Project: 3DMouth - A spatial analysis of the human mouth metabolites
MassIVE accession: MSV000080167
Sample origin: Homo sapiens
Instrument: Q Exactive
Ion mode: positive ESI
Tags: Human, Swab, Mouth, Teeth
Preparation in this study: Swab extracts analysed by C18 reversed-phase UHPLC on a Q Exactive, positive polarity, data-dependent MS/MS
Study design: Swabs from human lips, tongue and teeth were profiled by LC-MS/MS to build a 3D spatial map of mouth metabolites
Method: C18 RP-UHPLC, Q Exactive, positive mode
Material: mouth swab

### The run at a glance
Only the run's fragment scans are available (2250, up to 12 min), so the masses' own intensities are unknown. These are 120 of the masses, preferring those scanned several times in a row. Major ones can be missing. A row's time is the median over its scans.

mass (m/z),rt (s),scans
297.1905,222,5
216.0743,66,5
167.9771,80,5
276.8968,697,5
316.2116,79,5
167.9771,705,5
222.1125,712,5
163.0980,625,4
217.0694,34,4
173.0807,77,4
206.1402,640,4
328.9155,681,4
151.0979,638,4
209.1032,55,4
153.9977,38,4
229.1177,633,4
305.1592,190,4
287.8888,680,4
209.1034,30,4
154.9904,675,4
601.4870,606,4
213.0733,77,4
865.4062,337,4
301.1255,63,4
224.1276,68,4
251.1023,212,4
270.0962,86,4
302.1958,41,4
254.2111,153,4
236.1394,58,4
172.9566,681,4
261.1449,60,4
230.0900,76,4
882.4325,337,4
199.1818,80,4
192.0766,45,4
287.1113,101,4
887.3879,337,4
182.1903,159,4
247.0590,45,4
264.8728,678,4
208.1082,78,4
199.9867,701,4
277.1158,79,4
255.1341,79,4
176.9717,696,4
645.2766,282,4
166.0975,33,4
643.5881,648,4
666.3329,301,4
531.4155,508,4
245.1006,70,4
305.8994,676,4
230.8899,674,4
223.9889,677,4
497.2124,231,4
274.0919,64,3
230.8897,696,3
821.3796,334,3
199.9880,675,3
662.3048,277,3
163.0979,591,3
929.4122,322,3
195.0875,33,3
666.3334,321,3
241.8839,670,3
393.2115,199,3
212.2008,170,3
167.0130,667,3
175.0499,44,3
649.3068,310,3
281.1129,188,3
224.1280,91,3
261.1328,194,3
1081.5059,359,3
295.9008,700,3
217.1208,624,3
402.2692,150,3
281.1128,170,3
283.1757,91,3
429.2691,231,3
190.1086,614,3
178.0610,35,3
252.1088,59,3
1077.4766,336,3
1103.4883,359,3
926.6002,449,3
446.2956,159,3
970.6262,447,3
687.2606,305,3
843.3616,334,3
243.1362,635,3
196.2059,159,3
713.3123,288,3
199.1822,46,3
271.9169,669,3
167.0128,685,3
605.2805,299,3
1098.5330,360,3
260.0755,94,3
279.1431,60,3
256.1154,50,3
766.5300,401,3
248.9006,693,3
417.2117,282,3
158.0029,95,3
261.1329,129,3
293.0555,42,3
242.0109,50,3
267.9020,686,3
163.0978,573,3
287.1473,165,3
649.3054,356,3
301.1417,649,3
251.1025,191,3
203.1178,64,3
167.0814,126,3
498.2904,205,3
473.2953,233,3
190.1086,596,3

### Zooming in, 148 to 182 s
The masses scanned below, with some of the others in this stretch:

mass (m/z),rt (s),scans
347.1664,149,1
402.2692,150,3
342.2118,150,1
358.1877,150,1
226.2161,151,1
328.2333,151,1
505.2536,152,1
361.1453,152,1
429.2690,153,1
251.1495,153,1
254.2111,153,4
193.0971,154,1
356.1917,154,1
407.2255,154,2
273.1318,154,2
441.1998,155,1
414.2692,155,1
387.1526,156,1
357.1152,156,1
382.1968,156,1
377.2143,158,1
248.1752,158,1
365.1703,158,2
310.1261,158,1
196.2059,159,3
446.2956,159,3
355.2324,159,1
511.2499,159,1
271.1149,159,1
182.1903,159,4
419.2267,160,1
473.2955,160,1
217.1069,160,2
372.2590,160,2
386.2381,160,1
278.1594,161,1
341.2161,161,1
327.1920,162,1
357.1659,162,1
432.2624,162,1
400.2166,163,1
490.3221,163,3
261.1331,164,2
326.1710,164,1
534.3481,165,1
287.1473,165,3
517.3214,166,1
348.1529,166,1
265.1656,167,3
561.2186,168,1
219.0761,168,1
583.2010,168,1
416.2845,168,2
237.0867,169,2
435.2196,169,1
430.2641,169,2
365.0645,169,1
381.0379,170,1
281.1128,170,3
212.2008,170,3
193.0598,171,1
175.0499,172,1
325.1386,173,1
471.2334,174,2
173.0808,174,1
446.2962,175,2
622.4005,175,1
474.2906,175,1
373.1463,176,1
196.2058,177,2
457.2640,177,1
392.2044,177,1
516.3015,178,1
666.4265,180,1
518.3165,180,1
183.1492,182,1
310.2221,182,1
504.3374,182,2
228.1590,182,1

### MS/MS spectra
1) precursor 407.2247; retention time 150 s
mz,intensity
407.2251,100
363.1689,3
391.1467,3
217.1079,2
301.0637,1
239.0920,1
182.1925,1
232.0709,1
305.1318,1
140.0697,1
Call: Tentative composition C17H36NaO9+. Another ion of the same compound would help confirm this.

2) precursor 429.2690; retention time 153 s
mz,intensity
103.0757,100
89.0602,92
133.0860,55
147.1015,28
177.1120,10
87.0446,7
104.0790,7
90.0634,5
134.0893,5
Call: Likely nonaethylene glycol monomethyl ether, COCCOCCOCCOCCOCCOCCOCCOCCOCCO (C19H40O10, [M+H]+). Estimated probability 0.76. Class: Organooxygen compounds.
Peaks:
- 177.1120 = C8H17O4+
- 147.1015 = C7H15O3+ (piece *CCOCCOCCOC)
- 103.0757 = C5H11O2+ (piece *CCOCCOC)
- 89.0602 = C4H9O2+
- 87.0446 = C4H7O2+
Chance of each structure for C19H40O10 [M+H]+:
- nonaethylene glycol monomethyl ether, COCCOCCOCCOCCOCCOCCOCCOCCOCCO (76%)
- other (24%)

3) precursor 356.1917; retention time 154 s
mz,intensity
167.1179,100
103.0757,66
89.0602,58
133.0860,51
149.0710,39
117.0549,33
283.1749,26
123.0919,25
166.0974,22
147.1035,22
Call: Tentative composition C14H30NO9+. Estimated probability 0.75.
Peaks:
- 283.1749 = C12H27O7+ (loss of C2H3NO2)
- 117.0549 = C5H9O3+
- 103.0757 = C5H11O2+
- 89.0602 = C4H9O2+

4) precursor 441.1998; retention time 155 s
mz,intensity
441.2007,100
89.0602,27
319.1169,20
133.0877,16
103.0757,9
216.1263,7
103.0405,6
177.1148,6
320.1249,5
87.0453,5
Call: Likely formula C23H26N6O2 ([M+Na]+, ion C23H26N6NaO2+). Estimated probability 0.87. Class: Benzene and substituted derivatives. Another ion of the same compound would help confirm this.
Peaks:
- 441.2007 = precursor
- 103.0757 = C5H11O2+
- 87.0453 = C4H7O2+

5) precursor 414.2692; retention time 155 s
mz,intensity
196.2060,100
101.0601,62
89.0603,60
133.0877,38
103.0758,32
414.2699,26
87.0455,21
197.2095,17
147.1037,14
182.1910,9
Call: Tentative composition C18H40NO9+. Estimated probability 0.84.
Peaks:
- 414.2699 = precursor
- 196.2060 = C13H26N+
- 182.1910 = C12H24N+
- 103.0758 = C5H11O2+
- 101.0601 = C5H9O2+
- 89.0603 = C4H9O2+
- 87.0455 = C4H7O2+

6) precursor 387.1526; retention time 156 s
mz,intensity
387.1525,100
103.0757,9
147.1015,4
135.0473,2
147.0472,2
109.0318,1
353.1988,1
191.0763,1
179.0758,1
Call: Likely formula C18H24N2O6 ([M+Na]+, ion C18H24N2NaO6+). Another ion of the same compound would help confirm this. Estimated probability 0.83.
Peaks:
- 387.1525 = precursor
- 147.1015 = C7H15O3+
- 103.0757 = C5H11O2+

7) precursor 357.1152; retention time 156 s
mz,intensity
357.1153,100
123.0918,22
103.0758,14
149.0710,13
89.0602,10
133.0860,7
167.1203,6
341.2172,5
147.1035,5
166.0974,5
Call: Small ions: 123.0918 C7H11N2+, 89.0602 C4H9O2+. Commonly read as 89.0602 (polyethylene glycol unit), though other structures fit.

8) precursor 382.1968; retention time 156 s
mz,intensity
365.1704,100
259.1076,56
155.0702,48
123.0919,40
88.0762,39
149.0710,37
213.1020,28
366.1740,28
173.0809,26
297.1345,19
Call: Comes out with scan 6, and together they fit one molecule, C18H24N2O6, as [M+Na]+ there and [M+NH4]+ here. From this scan alone: Mass differences fit NH3 to 365.1704. Formula candidates: C18H28N3O6+, score 0.79. If C18H28N3O6+: fragments: 365.1704 C18H25N2O6+, 297.1345 C15H21O6+, 173.0809 C8H13O4+, 155.0702 C8H11O3+, 149.0710 C8H9N2O+, 123.0919 C7H11N2+, 88.0762 C4H10NO+.

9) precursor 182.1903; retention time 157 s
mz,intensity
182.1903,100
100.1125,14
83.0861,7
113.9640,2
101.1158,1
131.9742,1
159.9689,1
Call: Composition C12H24N+; not identified further. Estimated probability 1.00. Class: Organonitrogen compounds.
Peaks:
- 182.1903 = precursor
- 100.1125 = C6H14N+ (loss of C6H10)
- 83.0861 = C6H11+ (loss of C6H13N)

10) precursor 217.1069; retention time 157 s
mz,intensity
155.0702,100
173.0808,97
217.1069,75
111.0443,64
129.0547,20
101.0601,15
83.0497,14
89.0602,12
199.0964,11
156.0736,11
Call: Composition C10H17O5+; not identified further. May be an in-source fragment. Estimated probability 0.99.
Peaks:
- 217.1069 = precursor
- 199.0964 = C10H15O4+ (loss of H2O)
- 173.0808 = C8H13O4+ (loss of C2H4O)
- 155.0702 = C8H11O3+ (loss of C2H6O2)
- 129.0547 = C6H9O3+ (loss of C4H8O2)
- 111.0443 = C6H7O2+
- 101.0601 = C5H9O2+
- 89.0602 = C4H9O2+
- 83.0497 = C5H7O+

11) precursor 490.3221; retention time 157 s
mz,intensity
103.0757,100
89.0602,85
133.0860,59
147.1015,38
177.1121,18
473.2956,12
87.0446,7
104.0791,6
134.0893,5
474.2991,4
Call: Likely COCCOCCOCCOCCOCCOCCOCCOCCOCCOCCO (C21H44O11, [M+NH4]+). Estimated probability 0.75. Class: Organooxygen compounds.
Peaks:
- 473.2956 = C21H45O11+ (loss of NH3)
- 177.1121 = C8H17O4+
- 147.1015 = C7H15O3+ (piece *CCOCCOCCOC)
- 103.0757 = C5H11O2+ (piece *CCOCCOC)
- 89.0602 = C4H9O2+
- 87.0446 = C4H7O2+
Chance of each structure for C21H44O11 [M+NH4]+:
- COCCOCCOCCOCCOCCOCCOCCOCCOCCOCCO (75%)
- other (25%)

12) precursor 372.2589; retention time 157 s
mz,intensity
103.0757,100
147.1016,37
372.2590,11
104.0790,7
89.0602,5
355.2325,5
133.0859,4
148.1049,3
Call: Likely COCCOCCOCCOCCOCCOCCOCCOC (C16H34O8, [M+NH4]+). Estimated probability 0.80. Class: Organooxygen compounds.
Peaks:
- 372.2590 = precursor
- 355.2325 = C16H35O8+ (loss of NH3)
- 147.1016 = C7H15O3+ (piece *CCOCCOCCOC)
- 103.0757 = C5H11O2+ (piece *CCOCCOC)
- 89.0602 = C4H9O2+ (piece *COCCOC)
Chance of each structure for C16H34O8 [M+NH4]+:
- COCCOCCOCCOCCOCCOCCOCCOC (80%)
- other (20%)

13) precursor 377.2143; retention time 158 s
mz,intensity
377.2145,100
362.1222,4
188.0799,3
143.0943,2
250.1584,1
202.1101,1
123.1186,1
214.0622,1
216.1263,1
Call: Elutes with scan 12, and together they fit one molecule, C16H34O8, as [M+NH4]+ there and [M+Na]+ here. So this ion is probably C16H34NaO8+.

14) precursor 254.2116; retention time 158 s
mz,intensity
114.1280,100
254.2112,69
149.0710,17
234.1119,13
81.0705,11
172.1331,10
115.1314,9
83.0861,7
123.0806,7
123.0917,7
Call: Composition C15H28NO2+; not identified further. Estimated probability 0.97.
Peaks:
- 254.2112 = precursor
- 172.1331 = C9H18NO2+ (loss of C6H10)
- 123.0806 = C8H11O+
- 114.1280 = C7H16N+
- 83.0861 = C6H11+
- 81.0705 = C6H9+

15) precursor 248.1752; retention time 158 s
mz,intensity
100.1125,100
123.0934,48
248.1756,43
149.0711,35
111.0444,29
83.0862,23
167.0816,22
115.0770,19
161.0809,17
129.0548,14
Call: Likely formula C14H21N3O ([M+H]+, ion C14H22N3O+). Estimated probability 0.73.
Peaks:
- 248.1756 = precursor
- 149.0711 = C8H9N2O+ (loss of C6H13N)
- 123.0934 = C7H11N2+
- 100.1125 = C6H14N+
- 83.0862 = C6H11+
Chance of each structure for C14H21N3O [M+H]+:
- 1-(3-amino-4-methylphenyl)-3-cyclohexylurea, Cc1ccc(NC(=O)NC2CCCCC2)cc1N (11%)
- 1-(5-amino-2-methylphenyl)-3-cyclohexylurea, Cc1ccc(N)cc1NC(=O)NC1CCCCC1 (9%)
- 1-(3-amino-2-methylphenyl)-3-cyclohexylurea, Cc1c(N)cccc1NC(=O)NC1CCCCC1 (8%)
- other (72%)

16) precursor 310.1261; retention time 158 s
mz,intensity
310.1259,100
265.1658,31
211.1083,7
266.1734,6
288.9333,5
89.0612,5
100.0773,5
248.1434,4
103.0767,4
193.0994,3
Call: Small ions: 103.0767 C5H11O2+, 100.0773 C5H10NO+, 89.0612 C4H9O2+. Commonly read as 89.0612 (polyethylene glycol unit), though other structures fit.

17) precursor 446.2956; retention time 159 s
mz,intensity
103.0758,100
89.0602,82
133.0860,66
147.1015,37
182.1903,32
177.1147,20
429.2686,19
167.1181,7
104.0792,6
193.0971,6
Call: Composition C19H44NO10+; not identified further. Estimated probability 1.00. Class: Organooxygen compounds.
Peaks:
- 429.2686 = C19H41O10+ (loss of NH3)
- 182.1903 = C12H24N+
- 147.1015 = C7H15O3+
- 103.0758 = C5H11O2+
- 89.0602 = C4H9O2+

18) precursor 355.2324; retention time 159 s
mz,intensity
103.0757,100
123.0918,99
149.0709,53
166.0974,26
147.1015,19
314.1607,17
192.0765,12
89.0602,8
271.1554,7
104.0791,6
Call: Appears at about the same time as scan 12, and together they fit one molecule, C16H34O8, as [M+NH4]+ there and [M+H]+ here. Tentatively COCCOCCOCCOCCOCCOCCOCCOC (C16H34O8, [M+H]+). Some main peaks are unassigned, so the spectrum may be mixed.

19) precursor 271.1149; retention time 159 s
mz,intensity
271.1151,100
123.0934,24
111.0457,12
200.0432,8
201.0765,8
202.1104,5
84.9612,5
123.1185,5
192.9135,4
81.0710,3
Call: Composition C11H20NaO6+; not identified further. Another ion of the same compound would help confirm this.

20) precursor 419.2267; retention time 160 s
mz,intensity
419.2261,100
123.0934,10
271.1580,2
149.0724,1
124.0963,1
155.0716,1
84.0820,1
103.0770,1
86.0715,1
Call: Composition C18H36NaO9+; not identified further. Another ion of the same compound would help confirm this.

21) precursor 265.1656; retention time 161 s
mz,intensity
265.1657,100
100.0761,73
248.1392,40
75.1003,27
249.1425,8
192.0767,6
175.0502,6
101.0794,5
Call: Likely formula C13H20N4O2 ([M+H]+, ion C13H21N4O2+). Estimated probability 0.91. Class: Benzene and substituted derivatives.
Peaks:
- 265.1657 = precursor
- 248.1392 = C13H18N3O2+ (loss of NH3)
- 192.0767 = C9H10N3O2+ (loss of C4H11N)
- 100.0761 = C5H10NO+

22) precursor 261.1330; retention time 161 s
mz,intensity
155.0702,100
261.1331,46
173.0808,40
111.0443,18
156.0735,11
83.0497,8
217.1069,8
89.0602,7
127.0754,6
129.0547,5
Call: Reads as magnesium adduct ion (MgC12H19N3O2+). Estimated probability 0.65.

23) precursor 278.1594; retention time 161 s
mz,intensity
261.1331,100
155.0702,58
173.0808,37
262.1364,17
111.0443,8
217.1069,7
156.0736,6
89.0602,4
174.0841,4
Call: Tentatively 1,4,7,10-tetraoxacyclohexadecane-11,16-dione, O=C1CCCCC(=O)OCCOCCOCCO1 (C12H20O6, [M+NH4]+). Estimated probability 0.61.
Peaks:
- 261.1331 = C12H21O6+ (loss of NH3)
- 217.1069 = C10H17O5+ (loss of C2H7NO)
- 173.0808 = C8H13O4+
- 111.0443 = C6H7O2+
- 89.0602 = C4H9O2+
Chance of each structure for C12H20O6 [M+NH4]+:
- 1,4,7,10-tetraoxacyclohexadecane-11,16-dione, O=C1CCCCC(=O)OCCOCCOCCO1 (61%)
- other (39%)

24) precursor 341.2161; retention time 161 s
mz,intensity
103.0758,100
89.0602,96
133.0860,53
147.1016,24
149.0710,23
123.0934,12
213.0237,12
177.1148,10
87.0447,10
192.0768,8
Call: Tentatively COCCOCCOCCOCCOCCOCCOCCO or a related isomer (C15H32O8, [M+H]+). Estimated probability 0.52. Class: Organooxygen compounds.
Peaks:
- 147.1016 = C7H15O3+
- 103.0758 = C5H11O2+
- 89.0602 = C4H9O2+
- 87.0447 = C4H7O2+
Chance of each structure for C15H32O8 [M+H]+:
- COCCOCCOCCOCCOCCOCCOCCO (39%)
- other (61%)

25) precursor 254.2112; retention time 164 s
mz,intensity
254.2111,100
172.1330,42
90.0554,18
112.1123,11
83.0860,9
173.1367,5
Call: Composition C15H28NO2+; not identified further. Estimated probability 0.94.
Peaks:
- 254.2111 = precursor
- 172.1330 = C9H18NO2+ (loss of C6H10)
- 112.1123 = C7H14N+
- 90.0554 = C3H8NO2+
- 83.0860 = C6H11+

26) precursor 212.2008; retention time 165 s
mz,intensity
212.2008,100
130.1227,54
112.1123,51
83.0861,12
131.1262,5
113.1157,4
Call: Likely formula C13H25NO ([M+H]+, ion C13H26NO+). Estimated probability 0.98.
Peaks:
- 212.2008 = precursor
- 130.1227 = C7H16NO+ (loss of C6H10)
- 112.1123 = C7H14N+
- 83.0861 = C6H11+
Chance of each structure for C13H25NO [M+H]+:
- N-cyclohexyl-N-methylcyclohexanamine oxide, C[N+]([O-])(C1CCCCC1)C1CCCCC1 (in silico) (9%)
- 2-[cyclohexyl(methyl)amino]cyclohexan-1-ol, CN(C1CCCCC1)C1CCCCC1O (7%)
- other (84%)

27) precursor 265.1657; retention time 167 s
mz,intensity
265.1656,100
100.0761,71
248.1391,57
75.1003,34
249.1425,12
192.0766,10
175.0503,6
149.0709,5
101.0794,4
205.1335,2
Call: Likely formula C13H20N4O2 ([M+H]+, ion C13H21N4O2+). Estimated probability 0.91. Class: Benzene and substituted derivatives.
Peaks:
- 265.1656 = precursor
- 248.1391 = C13H18N3O2+ (loss of NH3)
- 192.0766 = C9H10N3O2+ (loss of C4H11N)
- 149.0709 = C8H9N2O+
- 100.0761 = C5H10NO+

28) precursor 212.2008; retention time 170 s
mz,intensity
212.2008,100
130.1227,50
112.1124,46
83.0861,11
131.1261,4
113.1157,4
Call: Likely formula C13H25NO ([M+H]+, ion C13H26NO+). Estimated probability 0.98.
Peaks:
- 212.2008 = precursor
- 130.1227 = C7H16NO+ (loss of C6H10)
- 112.1124 = C7H14N+
- 83.0861 = C6H11+
Chance of each structure for C13H25NO [M+H]+:
- N-cyclohexyl-N-methylcyclohexanamine oxide, C[N+]([O-])(C1CCCCC1)C1CCCCC1 (in silico) (9%)
- 2-[cyclohexyl(methyl)amino]cyclohexan-1-ol, CN(C1CCCCC1)C1CCCCC1O (7%)
- other (84%)

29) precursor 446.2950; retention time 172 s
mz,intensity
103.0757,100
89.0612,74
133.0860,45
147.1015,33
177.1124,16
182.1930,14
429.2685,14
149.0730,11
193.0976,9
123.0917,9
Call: Likely formula C19H40O10 ([M+NH4]+, ion C19H44NO10+). Estimated probability 0.98. Class: Organooxygen compounds.
Peaks:
- 429.2685 = C19H41O10+ (loss of NH3)
- 177.1124 = C8H17O4+
- 147.1015 = C7H15O3+
- 103.0757 = C5H11O2+
- 89.0612 = C4H9O2+
Chance of each structure for C19H40O10 [M+NH4]+:
- nonaethylene glycol monomethyl ether, COCCOCCOCCOCCOCCOCCOCCOCCOCCO (50%)
- other (50%)

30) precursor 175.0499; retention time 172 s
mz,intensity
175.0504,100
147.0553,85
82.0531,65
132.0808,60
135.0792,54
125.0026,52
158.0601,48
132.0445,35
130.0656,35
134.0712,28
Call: Likely formula C9H6N2O2 ([M+H]+, ion C9H7N2O2+).

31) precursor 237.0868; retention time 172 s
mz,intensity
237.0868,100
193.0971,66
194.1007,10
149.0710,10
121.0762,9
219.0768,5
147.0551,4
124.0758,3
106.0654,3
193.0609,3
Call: Composition C11H13N2O4+; not identified further. Estimated probability 1.00.
Peaks:
- 237.0868 = precursor
- 219.0768 = C11H11N2O3+ (loss of H2O)
- 193.0971 = C10H13N2O2+ (loss of CO2)
- 193.0609 = C9H9N2O3+ (loss of C2H4O)
- 149.0710 = C8H9N2O+ (loss of C3H4O3)
- 147.0551 = C8H7N2O+ (loss of C3H6O3)
- 124.0758 = C7H10NO+
- 121.0762 = C7H9N2+
- 106.0654 = C7H8N+

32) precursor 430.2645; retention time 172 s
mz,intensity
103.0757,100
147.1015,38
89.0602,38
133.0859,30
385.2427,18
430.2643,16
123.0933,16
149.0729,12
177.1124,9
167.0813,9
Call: Likely formula C18H36O10 ([M+NH4]+, ion C18H40NO10+). Estimated probability 0.91.
Peaks:
- 430.2643 = precursor
- 385.2427 = C17H37O9+ (loss of CH3NO)
- 177.1124 = C8H17O4+
- 147.1015 = C7H15O3+
- 103.0757 = C5H11O2+
- 89.0602 = C4H9O2+
Chance of each structure for C18H36O10 [M+NH4]+:
- COCCOCCOCCOCCOCCOCCOCCOCCOC=O (8%)
- COCCOCCOCCOCCOCCOCCOCCOCCC(=O)O (6%)
- other (86%)

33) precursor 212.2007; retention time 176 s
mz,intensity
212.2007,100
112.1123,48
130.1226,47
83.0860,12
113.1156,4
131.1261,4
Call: Likely formula C13H25NO ([M+H]+, ion C13H26NO+). Estimated probability 0.98.
Peaks:
- 212.2007 = precursor
- 130.1226 = C7H16NO+ (loss of C6H10)
- 112.1123 = C7H14N+
- 83.0860 = C6H11+
Chance of each structure for C13H25NO [M+H]+:
- N-cyclohexyl-N-methylcyclohexanamine oxide, C[N+]([O-])(C1CCCCC1)C1CCCCC1 (in silico) (9%)
- 2-[cyclohexyl(methyl)amino]cyclohexan-1-ol, CN(C1CCCCC1)C1CCCCC1O (7%)
- other (84%)

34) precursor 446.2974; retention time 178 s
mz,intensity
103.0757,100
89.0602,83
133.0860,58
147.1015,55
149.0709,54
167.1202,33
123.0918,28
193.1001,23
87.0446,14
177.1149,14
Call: Likely formula C19H40O10 ([M+NH4]+, ion C19H44NO10+). Estimated probability 0.96.
Peaks:
- 193.1001 = C15H13+
- 147.1015 = C7H15O3+
- 103.0757 = C5H11O2+
- 89.0602 = C4H9O2+
- 87.0446 = C4H7O2+
Chance of each structure for C19H40O10 [M+NH4]+:
- nonaethylene glycol monomethyl ether, COCCOCCOCCOCCOCCOCCOCCOCCOCCO (50%)
- other (50%)

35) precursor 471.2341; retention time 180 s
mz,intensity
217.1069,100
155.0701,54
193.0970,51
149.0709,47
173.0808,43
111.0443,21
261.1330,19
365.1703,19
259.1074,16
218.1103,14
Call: Likely formula C22H34N2O9 ([M+H]+, ion C22H35N2O9+). Estimated probability 0.96.
Peaks:
- 365.1703 = C18H25N2O6+
- 261.1330 = C12H21O6+
- 259.1074 = C14H15N2O3+
- 217.1069 = C10H17O5+
- 193.0970 = C10H13N2O2+
- 173.0808 = C8H13O4+
- 155.0701 = C8H11O3+
- 149.0709 = C8H9N2O+
- 111.0443 = C6H7O2+

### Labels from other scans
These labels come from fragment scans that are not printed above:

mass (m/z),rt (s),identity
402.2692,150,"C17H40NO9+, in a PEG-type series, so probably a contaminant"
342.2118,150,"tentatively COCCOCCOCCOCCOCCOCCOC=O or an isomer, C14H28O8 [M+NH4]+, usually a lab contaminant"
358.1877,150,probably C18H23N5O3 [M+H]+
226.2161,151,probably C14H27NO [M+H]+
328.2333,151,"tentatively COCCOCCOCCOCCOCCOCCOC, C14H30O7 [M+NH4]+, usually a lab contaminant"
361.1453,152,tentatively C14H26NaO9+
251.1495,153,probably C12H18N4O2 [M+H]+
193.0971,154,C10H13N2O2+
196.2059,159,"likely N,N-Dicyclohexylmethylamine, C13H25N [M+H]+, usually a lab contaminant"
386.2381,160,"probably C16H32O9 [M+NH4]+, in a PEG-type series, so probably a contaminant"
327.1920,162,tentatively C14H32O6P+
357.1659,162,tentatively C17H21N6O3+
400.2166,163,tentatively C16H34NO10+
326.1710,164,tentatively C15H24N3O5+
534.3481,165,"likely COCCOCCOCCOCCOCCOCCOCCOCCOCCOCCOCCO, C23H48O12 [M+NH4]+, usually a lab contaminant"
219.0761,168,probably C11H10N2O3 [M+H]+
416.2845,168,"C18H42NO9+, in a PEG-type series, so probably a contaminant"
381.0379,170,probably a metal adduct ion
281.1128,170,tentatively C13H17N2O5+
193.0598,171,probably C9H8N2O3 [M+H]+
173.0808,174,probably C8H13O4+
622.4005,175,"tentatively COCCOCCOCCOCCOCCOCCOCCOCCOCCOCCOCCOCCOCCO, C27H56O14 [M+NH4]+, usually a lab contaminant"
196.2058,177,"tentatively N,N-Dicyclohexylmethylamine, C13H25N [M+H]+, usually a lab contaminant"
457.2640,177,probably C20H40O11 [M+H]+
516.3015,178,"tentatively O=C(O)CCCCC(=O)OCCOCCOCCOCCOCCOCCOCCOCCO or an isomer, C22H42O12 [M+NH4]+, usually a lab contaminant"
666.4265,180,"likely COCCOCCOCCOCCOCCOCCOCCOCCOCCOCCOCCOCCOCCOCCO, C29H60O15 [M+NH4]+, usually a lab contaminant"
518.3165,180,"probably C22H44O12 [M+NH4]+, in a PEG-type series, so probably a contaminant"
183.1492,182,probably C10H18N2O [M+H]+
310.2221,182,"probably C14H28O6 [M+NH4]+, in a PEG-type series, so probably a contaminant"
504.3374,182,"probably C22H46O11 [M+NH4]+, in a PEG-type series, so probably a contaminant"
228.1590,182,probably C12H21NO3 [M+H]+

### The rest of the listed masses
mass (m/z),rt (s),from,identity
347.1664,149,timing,"probably [M+Na]+ of the molecule that gives 342.2118 (tentatively COCCOCCOCCOCCOCCOCCOC=O or an isomer), usually a lab contaminant"
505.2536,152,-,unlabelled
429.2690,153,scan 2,"likely nonaethylene glycol monomethyl ether, C19H40O10 [M+H]+, usually a lab contaminant"
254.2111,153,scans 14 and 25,C15H28NO2+
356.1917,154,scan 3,tentatively C14H30NO9+
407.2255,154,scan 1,tentatively C17H36NaO9+
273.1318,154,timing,probably [M+Na]+ of the molecule that gives 251.1495 (C12H18N4O2)
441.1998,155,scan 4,probably C23H26N6O2 [M+Na]+
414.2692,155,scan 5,tentatively C18H40NO9+
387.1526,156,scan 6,probably C18H24N2O6 [M+Na]+
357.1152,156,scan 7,unlabelled
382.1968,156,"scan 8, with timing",probably [M+NH4]+ of the molecule that gives 387.1526 (C18H24N2O6)
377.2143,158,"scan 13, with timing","probably [M+Na]+ of the molecule that gives 372.2590 (likely COCCOCCOCCOCCOCCOCCOCCOC), usually a lab contaminant"
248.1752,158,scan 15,probably C14H21N3O [M+H]+
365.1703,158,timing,probably [M+H]+ of the molecule that gives 387.1526 (C18H24N2O6)
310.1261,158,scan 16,unlabelled
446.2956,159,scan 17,"C19H44NO10+, in a PEG-type series, so probably a contaminant"
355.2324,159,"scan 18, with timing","probably [M+H]+ of the molecule that gives 372.2590 (likely COCCOCCOCCOCCOCCOCCOCCOC), usually a lab contaminant"
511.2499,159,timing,"probably [M+K]+ of the molecule that gives 490.3221 (likely COCCOCCOCCOCCOCCOCCOCCOCCOCCOCCO), usually a lab contaminant"
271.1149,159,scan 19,probably C11H20NaO6+
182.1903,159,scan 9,C12H24N+
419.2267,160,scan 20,probably C18H36NaO9+
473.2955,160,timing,"probably [M+H]+ of the molecule that gives 490.3221 (likely COCCOCCOCCOCCOCCOCCOCCOCCOCCOCCO), usually a lab contaminant"
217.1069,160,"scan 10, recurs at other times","C10H17O5+ (perhaps background, or a peak's tail)"
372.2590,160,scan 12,"likely COCCOCCOCCOCCOCCOCCOCCOC, C16H34O8 [M+NH4]+, usually a lab contaminant"
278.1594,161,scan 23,"tentatively 1,4,7,10-tetraoxacyclohexadecane-11,16-dione, C12H20O6 [M+NH4]+, usually a lab contaminant"
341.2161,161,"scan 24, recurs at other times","tentatively COCCOCCOCCOCCOCCOCCOCCO or an isomer, C15H32O8 [M+H]+, usually a lab contaminant (perhaps background, or a peak's tail)"
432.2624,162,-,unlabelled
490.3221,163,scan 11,"likely COCCOCCOCCOCCOCCOCCOCCOCCOCCOCCO, C21H44O11 [M+NH4]+, usually a lab contaminant"
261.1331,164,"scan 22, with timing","probably [M+H]+ of the molecule that gives 278.1594 (tentatively 1,4,7,10-tetraoxacyclohexadecane-11,16-dione), usually a lab contaminant"
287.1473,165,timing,probably [M+Na]+ of the molecule that gives 265.1656 (C13H20N4O2)
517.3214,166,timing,"probably [M+H]+ of the molecule that gives 534.3481 (likely COCCOCCOCCOCCOCCOCCOCCOCCOCCOCCOCCO), usually a lab contaminant"
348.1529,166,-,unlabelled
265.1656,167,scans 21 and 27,probably C13H20N4O2 [M+H]+
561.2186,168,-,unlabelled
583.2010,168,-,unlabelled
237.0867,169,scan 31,C11H13N2O4+
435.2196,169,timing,"probably [M+Na]+ of the molecule that gives 430.2641 (C18H36O10), in a PEG-type series, so probably a contaminant"
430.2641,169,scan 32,"probably C18H36O10 [M+NH4]+, in a PEG-type series, so probably a contaminant"
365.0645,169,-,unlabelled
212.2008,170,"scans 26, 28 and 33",probably C13H25NO [M+H]+
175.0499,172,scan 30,probably C9H6N2O2 [M+H]+
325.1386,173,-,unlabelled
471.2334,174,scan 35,probably C22H34N2O9 [M+H]+
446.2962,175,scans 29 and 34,"probably C19H40O10 [M+NH4]+, in a PEG-type series, so probably a contaminant"
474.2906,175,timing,probably [M+NH4]+ of the molecule that gives 457.2640 (C20H40O11)
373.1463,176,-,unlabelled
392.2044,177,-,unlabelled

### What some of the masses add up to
- At 150 s, 2 masses probably come from one molecule, tentatively COCCOCCOCCOCCOCCOCCOC=O or an isomer (C14H28O8), usually a lab contaminant: 342.2118 [M+NH4]+ and 347.1664 [M+Na]+.
- At 153 s, 2 masses probably come from one molecule, C12H18N4O2: 251.1495 [M+H]+ and 273.1318 [M+Na]+.
- At 156 s, 3 masses probably come from one molecule, C18H24N2O6: 387.1526 [M+Na]+, 365.1703 [M+H]+ and 382.1968 [M+NH4]+.
- At 160 s, 3 masses probably come from one molecule, likely COCCOCCOCCOCCOCCOCCOCCOC (C16H34O8), usually a lab contaminant: 372.2590 [M+NH4]+, 355.2324 [M+H]+ and 377.2143 [M+Na]+.
- At 161 s, 2 masses probably come from one molecule, tentatively 1,4,7,10-tetraoxacyclohexadecane-11,16-dione (C12H20O6), usually a lab contaminant: 278.1594 [M+NH4]+ and 261.1331 [M+H]+.
- At 163 s, 3 masses probably come from one molecule, likely COCCOCCOCCOCCOCCOCCOCCOCCOCCOCCO (C21H44O11), usually a lab contaminant: 490.3221 [M+NH4]+, 473.2955 [M+H]+ and 511.2499 [M+K]+.
- At 165 s, 2 masses probably come from one molecule, likely COCCOCCOCCOCCOCCOCCOCCOCCOCCOCCOCCO (C23H48O12), usually a lab contaminant: 534.3481 [M+NH4]+ and 517.3214 [M+H]+.
- At 167 s, 2 masses probably come from one molecule, C13H20N4O2: 265.1656 [M+H]+ and 287.1473 [M+Na]+.
- At 169 s, 2 masses probably come from one molecule, C18H36O10, in a PEG-type series, so probably a contaminant: 430.2641 [M+NH4]+ and 435.2196 [M+Na]+.
- At 177 s, 2 masses probably come from one molecule, C20H40O11: 457.2640 [M+H]+ and 474.2906 [M+NH4]+.